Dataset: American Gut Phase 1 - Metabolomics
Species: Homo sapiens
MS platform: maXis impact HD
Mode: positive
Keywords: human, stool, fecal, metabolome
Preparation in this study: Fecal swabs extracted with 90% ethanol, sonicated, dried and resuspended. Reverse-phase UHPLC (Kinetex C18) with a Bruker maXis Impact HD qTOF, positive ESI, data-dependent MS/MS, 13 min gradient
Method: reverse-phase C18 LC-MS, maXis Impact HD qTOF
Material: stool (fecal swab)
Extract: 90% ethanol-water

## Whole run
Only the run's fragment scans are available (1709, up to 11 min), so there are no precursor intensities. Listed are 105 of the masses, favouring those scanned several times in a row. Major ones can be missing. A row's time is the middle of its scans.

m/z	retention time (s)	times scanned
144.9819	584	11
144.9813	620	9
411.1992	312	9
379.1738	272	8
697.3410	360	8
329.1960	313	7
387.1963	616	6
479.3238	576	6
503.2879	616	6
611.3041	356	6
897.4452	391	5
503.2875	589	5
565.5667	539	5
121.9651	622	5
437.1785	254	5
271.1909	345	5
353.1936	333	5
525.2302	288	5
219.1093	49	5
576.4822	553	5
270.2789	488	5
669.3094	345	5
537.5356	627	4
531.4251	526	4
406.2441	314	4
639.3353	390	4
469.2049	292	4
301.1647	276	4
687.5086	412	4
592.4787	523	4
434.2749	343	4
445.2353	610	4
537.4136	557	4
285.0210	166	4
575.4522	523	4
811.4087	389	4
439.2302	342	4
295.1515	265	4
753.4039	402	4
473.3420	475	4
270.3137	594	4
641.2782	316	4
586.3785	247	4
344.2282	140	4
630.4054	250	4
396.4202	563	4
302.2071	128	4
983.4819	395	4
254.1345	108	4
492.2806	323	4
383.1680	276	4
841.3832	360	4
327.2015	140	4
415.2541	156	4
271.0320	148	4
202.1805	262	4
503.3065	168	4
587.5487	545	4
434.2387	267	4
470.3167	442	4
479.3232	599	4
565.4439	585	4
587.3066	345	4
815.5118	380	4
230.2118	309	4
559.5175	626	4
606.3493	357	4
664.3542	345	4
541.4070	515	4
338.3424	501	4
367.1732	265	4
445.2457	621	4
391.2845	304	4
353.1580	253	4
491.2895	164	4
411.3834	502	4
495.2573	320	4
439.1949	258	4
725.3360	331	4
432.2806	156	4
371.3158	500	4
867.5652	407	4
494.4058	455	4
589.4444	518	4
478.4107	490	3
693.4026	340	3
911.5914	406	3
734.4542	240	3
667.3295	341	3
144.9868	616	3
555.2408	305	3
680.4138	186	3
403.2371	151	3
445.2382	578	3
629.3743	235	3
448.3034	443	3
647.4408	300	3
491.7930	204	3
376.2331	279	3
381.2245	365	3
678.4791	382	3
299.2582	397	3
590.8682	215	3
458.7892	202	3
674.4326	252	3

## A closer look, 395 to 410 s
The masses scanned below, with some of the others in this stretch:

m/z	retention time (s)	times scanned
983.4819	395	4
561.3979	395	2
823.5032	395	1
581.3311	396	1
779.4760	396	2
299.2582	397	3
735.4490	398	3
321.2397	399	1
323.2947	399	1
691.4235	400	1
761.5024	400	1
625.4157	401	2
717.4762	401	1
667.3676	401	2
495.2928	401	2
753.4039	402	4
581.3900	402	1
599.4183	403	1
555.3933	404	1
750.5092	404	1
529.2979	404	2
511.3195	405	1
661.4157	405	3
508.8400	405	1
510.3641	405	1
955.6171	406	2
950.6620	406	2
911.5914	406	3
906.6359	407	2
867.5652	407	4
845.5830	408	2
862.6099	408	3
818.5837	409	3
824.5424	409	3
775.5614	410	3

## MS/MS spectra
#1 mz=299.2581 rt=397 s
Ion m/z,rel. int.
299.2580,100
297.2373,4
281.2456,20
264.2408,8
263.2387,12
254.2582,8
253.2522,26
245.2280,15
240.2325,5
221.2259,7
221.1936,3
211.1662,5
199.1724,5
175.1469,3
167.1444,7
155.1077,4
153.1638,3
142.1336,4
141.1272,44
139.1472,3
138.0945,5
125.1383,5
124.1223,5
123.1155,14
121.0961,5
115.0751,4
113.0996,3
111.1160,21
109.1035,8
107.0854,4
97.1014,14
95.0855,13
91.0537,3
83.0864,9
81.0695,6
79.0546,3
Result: Ion formula C18H35O3+; adduct and structure open. This scan alone may not settle the call.
Peak formulas, by exact mass: m/z 299.2580 precursor | m/z 281.2456 C18H33O2+ loss of H2O | m/z 253.2522 C17H33O+ loss of CH2O2 | m/z 221.2259 C16H29+ loss of C2H6O3 | m/z 153.1638 C11H21+ | m/z 141.1272 C9H17O+ | m/z 139.1472 C10H19+ | m/z 115.0751 C6H11O2+ | m/z 111.1160 C8H15+ | m/z 107.0854 C8H11+ | m/z 97.1014 C7H13+ | m/z 95.0855 C7H11+ | m/z 91.0537 C7H7+ | m/z 81.0695 C6H9+ | m/z 79.0546 C6H7+

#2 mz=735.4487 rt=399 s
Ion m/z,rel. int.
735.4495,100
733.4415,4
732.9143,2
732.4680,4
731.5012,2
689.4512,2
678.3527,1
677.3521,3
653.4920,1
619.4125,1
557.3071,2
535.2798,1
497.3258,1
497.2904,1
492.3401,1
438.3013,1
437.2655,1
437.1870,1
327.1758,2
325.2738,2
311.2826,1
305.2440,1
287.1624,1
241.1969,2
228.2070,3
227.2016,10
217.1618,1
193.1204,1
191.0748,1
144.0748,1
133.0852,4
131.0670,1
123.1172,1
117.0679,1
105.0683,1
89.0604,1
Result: Ion formula probably C35H68NaO14+. Another ion of the same compound would help confirm this.

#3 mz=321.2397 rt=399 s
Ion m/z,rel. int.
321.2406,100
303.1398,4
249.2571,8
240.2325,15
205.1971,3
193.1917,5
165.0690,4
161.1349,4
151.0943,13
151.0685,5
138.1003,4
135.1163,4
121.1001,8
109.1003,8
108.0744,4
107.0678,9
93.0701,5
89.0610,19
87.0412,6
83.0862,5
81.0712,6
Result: Ion formula probably C18H34NaO3+. This scan alone may not settle the call.

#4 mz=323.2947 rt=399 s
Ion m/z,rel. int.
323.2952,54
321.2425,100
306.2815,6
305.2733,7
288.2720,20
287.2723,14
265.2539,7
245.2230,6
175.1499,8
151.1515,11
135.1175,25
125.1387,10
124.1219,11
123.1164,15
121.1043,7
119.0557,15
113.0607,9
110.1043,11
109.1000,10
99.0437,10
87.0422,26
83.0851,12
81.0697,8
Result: Ion formula C21H39O2+; adduct and structure open. This scan alone may not settle the call. Much of the strong signal is not assigned to this ion.

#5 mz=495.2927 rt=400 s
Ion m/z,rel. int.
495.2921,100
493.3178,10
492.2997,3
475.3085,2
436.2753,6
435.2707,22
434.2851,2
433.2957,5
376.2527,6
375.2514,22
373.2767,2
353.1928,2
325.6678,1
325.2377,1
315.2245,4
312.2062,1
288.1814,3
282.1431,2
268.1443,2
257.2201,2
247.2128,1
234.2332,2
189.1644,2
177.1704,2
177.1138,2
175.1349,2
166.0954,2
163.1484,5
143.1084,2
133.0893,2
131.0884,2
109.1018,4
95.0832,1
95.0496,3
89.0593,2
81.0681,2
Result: Ion formula probably C25H44NaO8+.
Peak formulas, by exact mass: m/z 495.2921 precursor | m/z 435.2707 C23H40NaO6+ loss of C2H4O2 | m/z 353.1928 C17H30NaO6+ | m/z 325.2377 C19H33O4+ | m/z 189.1644 C14H21+ | m/z 163.1484 C12H19+ | m/z 109.1018 C8H13+ | m/z 95.0496 C6H7O+ | m/z 89.0593 C4H9O2+

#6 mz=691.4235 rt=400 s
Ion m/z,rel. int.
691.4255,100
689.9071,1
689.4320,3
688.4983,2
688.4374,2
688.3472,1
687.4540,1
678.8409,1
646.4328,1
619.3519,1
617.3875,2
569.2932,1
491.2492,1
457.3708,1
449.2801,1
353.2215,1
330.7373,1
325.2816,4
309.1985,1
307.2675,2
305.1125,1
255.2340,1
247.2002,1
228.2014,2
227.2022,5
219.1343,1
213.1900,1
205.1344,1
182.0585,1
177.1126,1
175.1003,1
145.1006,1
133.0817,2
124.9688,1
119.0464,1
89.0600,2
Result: Ion formula probably C33H64NaO13+. Another ion of the same compound would help confirm this.

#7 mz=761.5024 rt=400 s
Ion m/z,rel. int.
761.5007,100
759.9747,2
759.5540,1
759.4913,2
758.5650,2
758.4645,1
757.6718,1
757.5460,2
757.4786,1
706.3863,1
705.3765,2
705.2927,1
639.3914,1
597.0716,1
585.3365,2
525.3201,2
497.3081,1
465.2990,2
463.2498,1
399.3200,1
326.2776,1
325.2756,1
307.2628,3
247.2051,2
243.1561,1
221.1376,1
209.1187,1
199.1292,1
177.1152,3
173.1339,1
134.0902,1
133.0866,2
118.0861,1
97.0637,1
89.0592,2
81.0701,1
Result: Ion formula probably C40H73O13+. This scan alone may not settle the call.

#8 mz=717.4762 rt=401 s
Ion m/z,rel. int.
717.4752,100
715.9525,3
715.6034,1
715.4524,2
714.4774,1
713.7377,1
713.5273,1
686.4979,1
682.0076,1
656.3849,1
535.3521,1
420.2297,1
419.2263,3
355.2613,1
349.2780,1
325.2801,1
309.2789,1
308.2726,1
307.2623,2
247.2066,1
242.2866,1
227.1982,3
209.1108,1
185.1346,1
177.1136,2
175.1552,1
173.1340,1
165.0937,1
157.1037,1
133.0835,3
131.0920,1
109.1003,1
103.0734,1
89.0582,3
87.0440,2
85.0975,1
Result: Ion formula probably C38H69O12+. This scan alone may not settle the call.

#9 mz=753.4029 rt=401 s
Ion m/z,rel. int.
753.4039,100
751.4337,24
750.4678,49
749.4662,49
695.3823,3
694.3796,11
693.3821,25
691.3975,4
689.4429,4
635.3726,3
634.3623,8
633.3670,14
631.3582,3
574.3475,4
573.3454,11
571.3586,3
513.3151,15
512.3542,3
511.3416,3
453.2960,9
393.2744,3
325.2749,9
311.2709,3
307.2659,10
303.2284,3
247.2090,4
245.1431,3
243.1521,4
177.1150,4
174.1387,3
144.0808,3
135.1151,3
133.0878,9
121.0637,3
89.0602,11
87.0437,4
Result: Neutral losses: C2H4O2 to 693.3821. Low-mass fragments fit 144.0808 C10H10N+, 89.0602 C4H9O2+, 87.0437 C4H7O2+. Possible markers: 89.0602 (polyethylene glycol unit). Formula: undetermined. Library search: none.

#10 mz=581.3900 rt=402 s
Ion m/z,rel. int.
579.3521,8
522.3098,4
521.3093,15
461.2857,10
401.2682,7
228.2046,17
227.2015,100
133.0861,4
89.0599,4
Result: Tentatively CCCCCCCCCCCC(=O)OCCOCCOCCOCCOCCOCCOCCOCCC(=O)O or a related isomer (C29H56O11, [M+H]+).
Peak formulas, by exact mass: m/z 227.2015 C14H27O2+ | m/z 89.0599 C4H9O2+
Ranked candidates for C29H56O11 [M+H]+: CCCCCCCCCCCC(=O)OCCOCCOCCOCCOCCOCCOCCOCCC(=O)O (35%) | CCCCCCCCCCCC(=O)OCCOCCOCCOCCOCCOCCOCCOCC(=O)OC (14%) | other (51%)

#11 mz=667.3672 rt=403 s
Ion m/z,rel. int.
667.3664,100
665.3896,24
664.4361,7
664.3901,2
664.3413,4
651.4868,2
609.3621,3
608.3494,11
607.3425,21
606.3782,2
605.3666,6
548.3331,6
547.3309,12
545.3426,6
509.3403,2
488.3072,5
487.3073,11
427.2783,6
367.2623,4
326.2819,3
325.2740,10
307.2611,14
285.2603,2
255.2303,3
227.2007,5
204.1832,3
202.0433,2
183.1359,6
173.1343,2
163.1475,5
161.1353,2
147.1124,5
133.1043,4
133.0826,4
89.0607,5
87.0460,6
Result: Neutral losses: C2H4O2 to 607.3425. Low-mass fragments fit 163.1475 C12H19+, 147.1124 C6H15N2O2+. Formula: undetermined. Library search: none.

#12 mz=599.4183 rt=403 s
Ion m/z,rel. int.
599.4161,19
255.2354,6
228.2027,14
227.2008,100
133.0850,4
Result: Ion formula probably C33H59O9+. This scan alone may not settle the call.
Peak formulas, by exact mass: m/z 599.4161 precursor | m/z 227.2008 C14H27O2+
Ranked candidates for C33H60O10 [M+H-H2O]+: Nonoxynol-9, CCCCCCCCCc1ccc(OCCOCCOCCOCCOCCOCCOCCOCCOCCO)cc1 (16%) | other (84%)

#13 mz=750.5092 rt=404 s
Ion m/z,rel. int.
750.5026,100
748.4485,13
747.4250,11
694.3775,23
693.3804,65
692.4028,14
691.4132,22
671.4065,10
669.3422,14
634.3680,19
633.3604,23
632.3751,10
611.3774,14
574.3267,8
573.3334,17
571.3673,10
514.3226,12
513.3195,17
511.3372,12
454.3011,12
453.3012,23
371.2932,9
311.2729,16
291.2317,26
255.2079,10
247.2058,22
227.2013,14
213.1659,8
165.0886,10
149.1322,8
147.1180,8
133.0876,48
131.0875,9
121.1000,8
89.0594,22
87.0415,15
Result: Low-mass fragments fit 149.1322 C11H17+, 89.0594 C4H9O2+. Possible markers: 89.0594 (polyethylene glycol unit). Formula: undetermined. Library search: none.

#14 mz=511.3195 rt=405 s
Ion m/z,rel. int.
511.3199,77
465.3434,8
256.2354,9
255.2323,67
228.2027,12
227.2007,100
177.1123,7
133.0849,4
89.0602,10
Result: Low-mass fragments fit 89.0602 C4H9O2+. Ranked ion formulas (unconfirmed): C27H47N2O5S+ 0.14. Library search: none.

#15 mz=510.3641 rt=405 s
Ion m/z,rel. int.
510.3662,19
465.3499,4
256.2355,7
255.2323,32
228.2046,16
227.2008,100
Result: Ion formula probably C25H52NO9+.
Peak formulas, by exact mass: m/z 510.3662 precursor | m/z 255.2323 C16H31O2+ | m/z 227.2008 C14H27O2+
Ranked candidates for C25H48O9 [M+NH4]+: CCCCCCCCCCCC(=O)OCCOCCOCCOCCOCCOCC(=O)OC (42%) | CCCCCCCCCCCC(=O)OCCOCCOCCOCCOCCOCCC(=O)O (12%) | other (46%)

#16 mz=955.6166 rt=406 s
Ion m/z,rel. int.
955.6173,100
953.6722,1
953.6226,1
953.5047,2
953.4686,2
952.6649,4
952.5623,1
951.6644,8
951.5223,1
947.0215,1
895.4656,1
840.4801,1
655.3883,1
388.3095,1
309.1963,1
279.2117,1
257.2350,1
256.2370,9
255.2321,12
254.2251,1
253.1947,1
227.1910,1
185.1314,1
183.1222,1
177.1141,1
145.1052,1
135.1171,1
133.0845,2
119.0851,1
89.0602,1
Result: Ion formula C46H92NaO18+; adduct and structure open. Another ion of the same compound would help confirm this.

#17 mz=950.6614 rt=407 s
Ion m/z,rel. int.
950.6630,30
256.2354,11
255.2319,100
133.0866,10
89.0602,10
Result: Likely CCCCCCCCCCCCCC(=O)OCCOCCOCCOCCOCCOCCOCCOCCOCCOCCOCCOCCOCCOCCOCCOCCO or a close isomer (C46H92O18, [M+NH4]+).
Peak formulas, by exact mass: m/z 950.6630 precursor | m/z 255.2319 C16H31O2+ | m/z 89.0602 C4H9O2+

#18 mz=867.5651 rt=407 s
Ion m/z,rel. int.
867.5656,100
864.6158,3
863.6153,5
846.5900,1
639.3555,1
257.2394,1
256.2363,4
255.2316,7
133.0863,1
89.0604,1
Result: Ion formula probably C42H84NaO16+. Another ion of the same compound would help confirm this.

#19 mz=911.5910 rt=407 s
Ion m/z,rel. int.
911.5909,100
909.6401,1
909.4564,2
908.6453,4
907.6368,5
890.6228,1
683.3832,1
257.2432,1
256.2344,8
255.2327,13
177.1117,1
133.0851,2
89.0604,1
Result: Likely CCCCCCCCCCCCCC(=O)OCCOCCOCCOCCOCCOCCOCCOCCOCCOCCOCCOCCOCCOCCOCCO or a close isomer (C44H88O17, [M+Na]+).

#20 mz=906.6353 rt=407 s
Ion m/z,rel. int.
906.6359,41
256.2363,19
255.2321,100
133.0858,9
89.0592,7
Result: Elutes with scan 19, and the two masses fit one molecule, C44H88O17, as [M+Na]+ there and [M+NH4]+ here. Likely CCCCCCCCCCCCCC(=O)OCCOCCOCCOCCOCCOCCOCCOCCOCCOCCOCCOCCOCCOCCOCCO or a close isomer (C44H88O17, [M+NH4]+).
Peak formulas, by exact mass: m/z 906.6359 precursor | m/z 255.2321 C16H31O2+ | m/z 89.0592 C4H9O2+

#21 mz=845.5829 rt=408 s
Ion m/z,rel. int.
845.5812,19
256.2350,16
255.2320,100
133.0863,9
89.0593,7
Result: Tentatively CCCCCCCCCCCCCC(=O)OCCOCCOCCOCCOCCOCCOCCOCCOCCOCCOCCOCCOCCOCCO or a related isomer (C42H84O16, [M+H]+).
Peak formulas, by exact mass: m/z 845.5812 precursor | m/z 255.2320 C16H31O2+ | m/z 89.0593 C4H9O2+

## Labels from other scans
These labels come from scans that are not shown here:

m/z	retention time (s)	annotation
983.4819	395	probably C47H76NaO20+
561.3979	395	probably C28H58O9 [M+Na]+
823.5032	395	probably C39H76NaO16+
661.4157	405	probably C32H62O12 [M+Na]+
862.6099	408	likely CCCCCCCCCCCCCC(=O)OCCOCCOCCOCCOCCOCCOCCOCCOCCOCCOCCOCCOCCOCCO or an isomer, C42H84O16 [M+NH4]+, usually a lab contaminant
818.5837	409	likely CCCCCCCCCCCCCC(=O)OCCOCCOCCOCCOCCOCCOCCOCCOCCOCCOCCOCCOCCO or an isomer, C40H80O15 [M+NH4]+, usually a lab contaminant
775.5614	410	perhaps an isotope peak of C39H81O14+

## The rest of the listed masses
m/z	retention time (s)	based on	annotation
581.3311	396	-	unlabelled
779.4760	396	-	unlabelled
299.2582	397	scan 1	probably C18H35O3+
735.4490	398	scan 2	tentatively C35H68NaO14+
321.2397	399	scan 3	tentatively C18H34NaO3+
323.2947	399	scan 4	probably C21H39O2+ (the spectrum may be mixed)
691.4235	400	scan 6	tentatively C33H64NaO13+
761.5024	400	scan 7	tentatively C40H73O13+
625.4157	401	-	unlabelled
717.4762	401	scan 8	tentatively C38H69O12+
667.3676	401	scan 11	unlabelled
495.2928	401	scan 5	tentatively C25H44NaO8+
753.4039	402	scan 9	unlabelled
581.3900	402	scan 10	tentatively CCCCCCCCCCCC(=O)OCCOCCOCCOCCOCCOCCOCCOCCC(=O)O or an isomer, C29H56O11 [M+H]+, usually a lab contaminant
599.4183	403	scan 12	tentatively C33H59O9+
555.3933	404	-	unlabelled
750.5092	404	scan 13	unlabelled
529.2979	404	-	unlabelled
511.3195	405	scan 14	unlabelled
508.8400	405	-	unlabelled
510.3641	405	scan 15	tentatively C25H52NO9+
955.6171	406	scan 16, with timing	probably [M+Na]+ of the molecule that gives 950.6620 (C46H92O18), usually a lab contaminant
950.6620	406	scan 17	likely CCCCCCCCCCCCCC(=O)OCCOCCOCCOCCOCCOCCOCCOCCOCCOCCOCCOCCOCCOCCOCCOCCO or an isomer, C46H92O18 [M+NH4]+, usually a lab contaminant
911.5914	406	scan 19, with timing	probably [M+Na]+ of the molecule that gives 906.6359 (C44H88O17), usually a lab contaminant
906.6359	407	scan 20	likely CCCCCCCCCCCCCC(=O)OCCOCCOCCOCCOCCOCCOCCOCCOCCOCCOCCOCCOCCOCCOCCO or an isomer, C44H88O17 [M+NH4]+, usually a lab contaminant
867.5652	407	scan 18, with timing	probably [M+Na]+ of the molecule that gives 862.6099 (C42H84O16), usually a lab contaminant
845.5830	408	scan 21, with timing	probably [M+H]+ of the molecule that gives 862.6099 (C42H84O16), usually a lab contaminant
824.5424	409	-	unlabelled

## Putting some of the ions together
- At 406 s, 2 masses probably come from one molecule, likely CCCCCCCCCCCCCC(=O)OCCOCCOCCOCCOCCOCCOCCOCCOCCOCCOCCOCCOCCOCCOCCOCCO or an isomer (C46H92O18), usually a lab contaminant: 950.6620 [M+NH4]+ and 955.6171 [M+Na]+.
- At 407 s, 2 masses probably come from one molecule, likely CCCCCCCCCCCCCC(=O)OCCOCCOCCOCCOCCOCCOCCOCCOCCOCCOCCOCCOCCOCCOCCO or an isomer (C44H88O17), usually a lab contaminant: 906.6359 [M+NH4]+ and 911.5914 [M+Na]+.
- At 408 s, 3 masses probably come from one molecule, likely CCCCCCCCCCCCCC(=O)OCCOCCOCCOCCOCCOCCOCCOCCOCCOCCOCCOCCOCCOCCO or an isomer (C42H84O16), usually a lab contaminant: 862.6099 [M+NH4]+, 845.5830 [M+H]+ and 867.5652 [M+Na]+.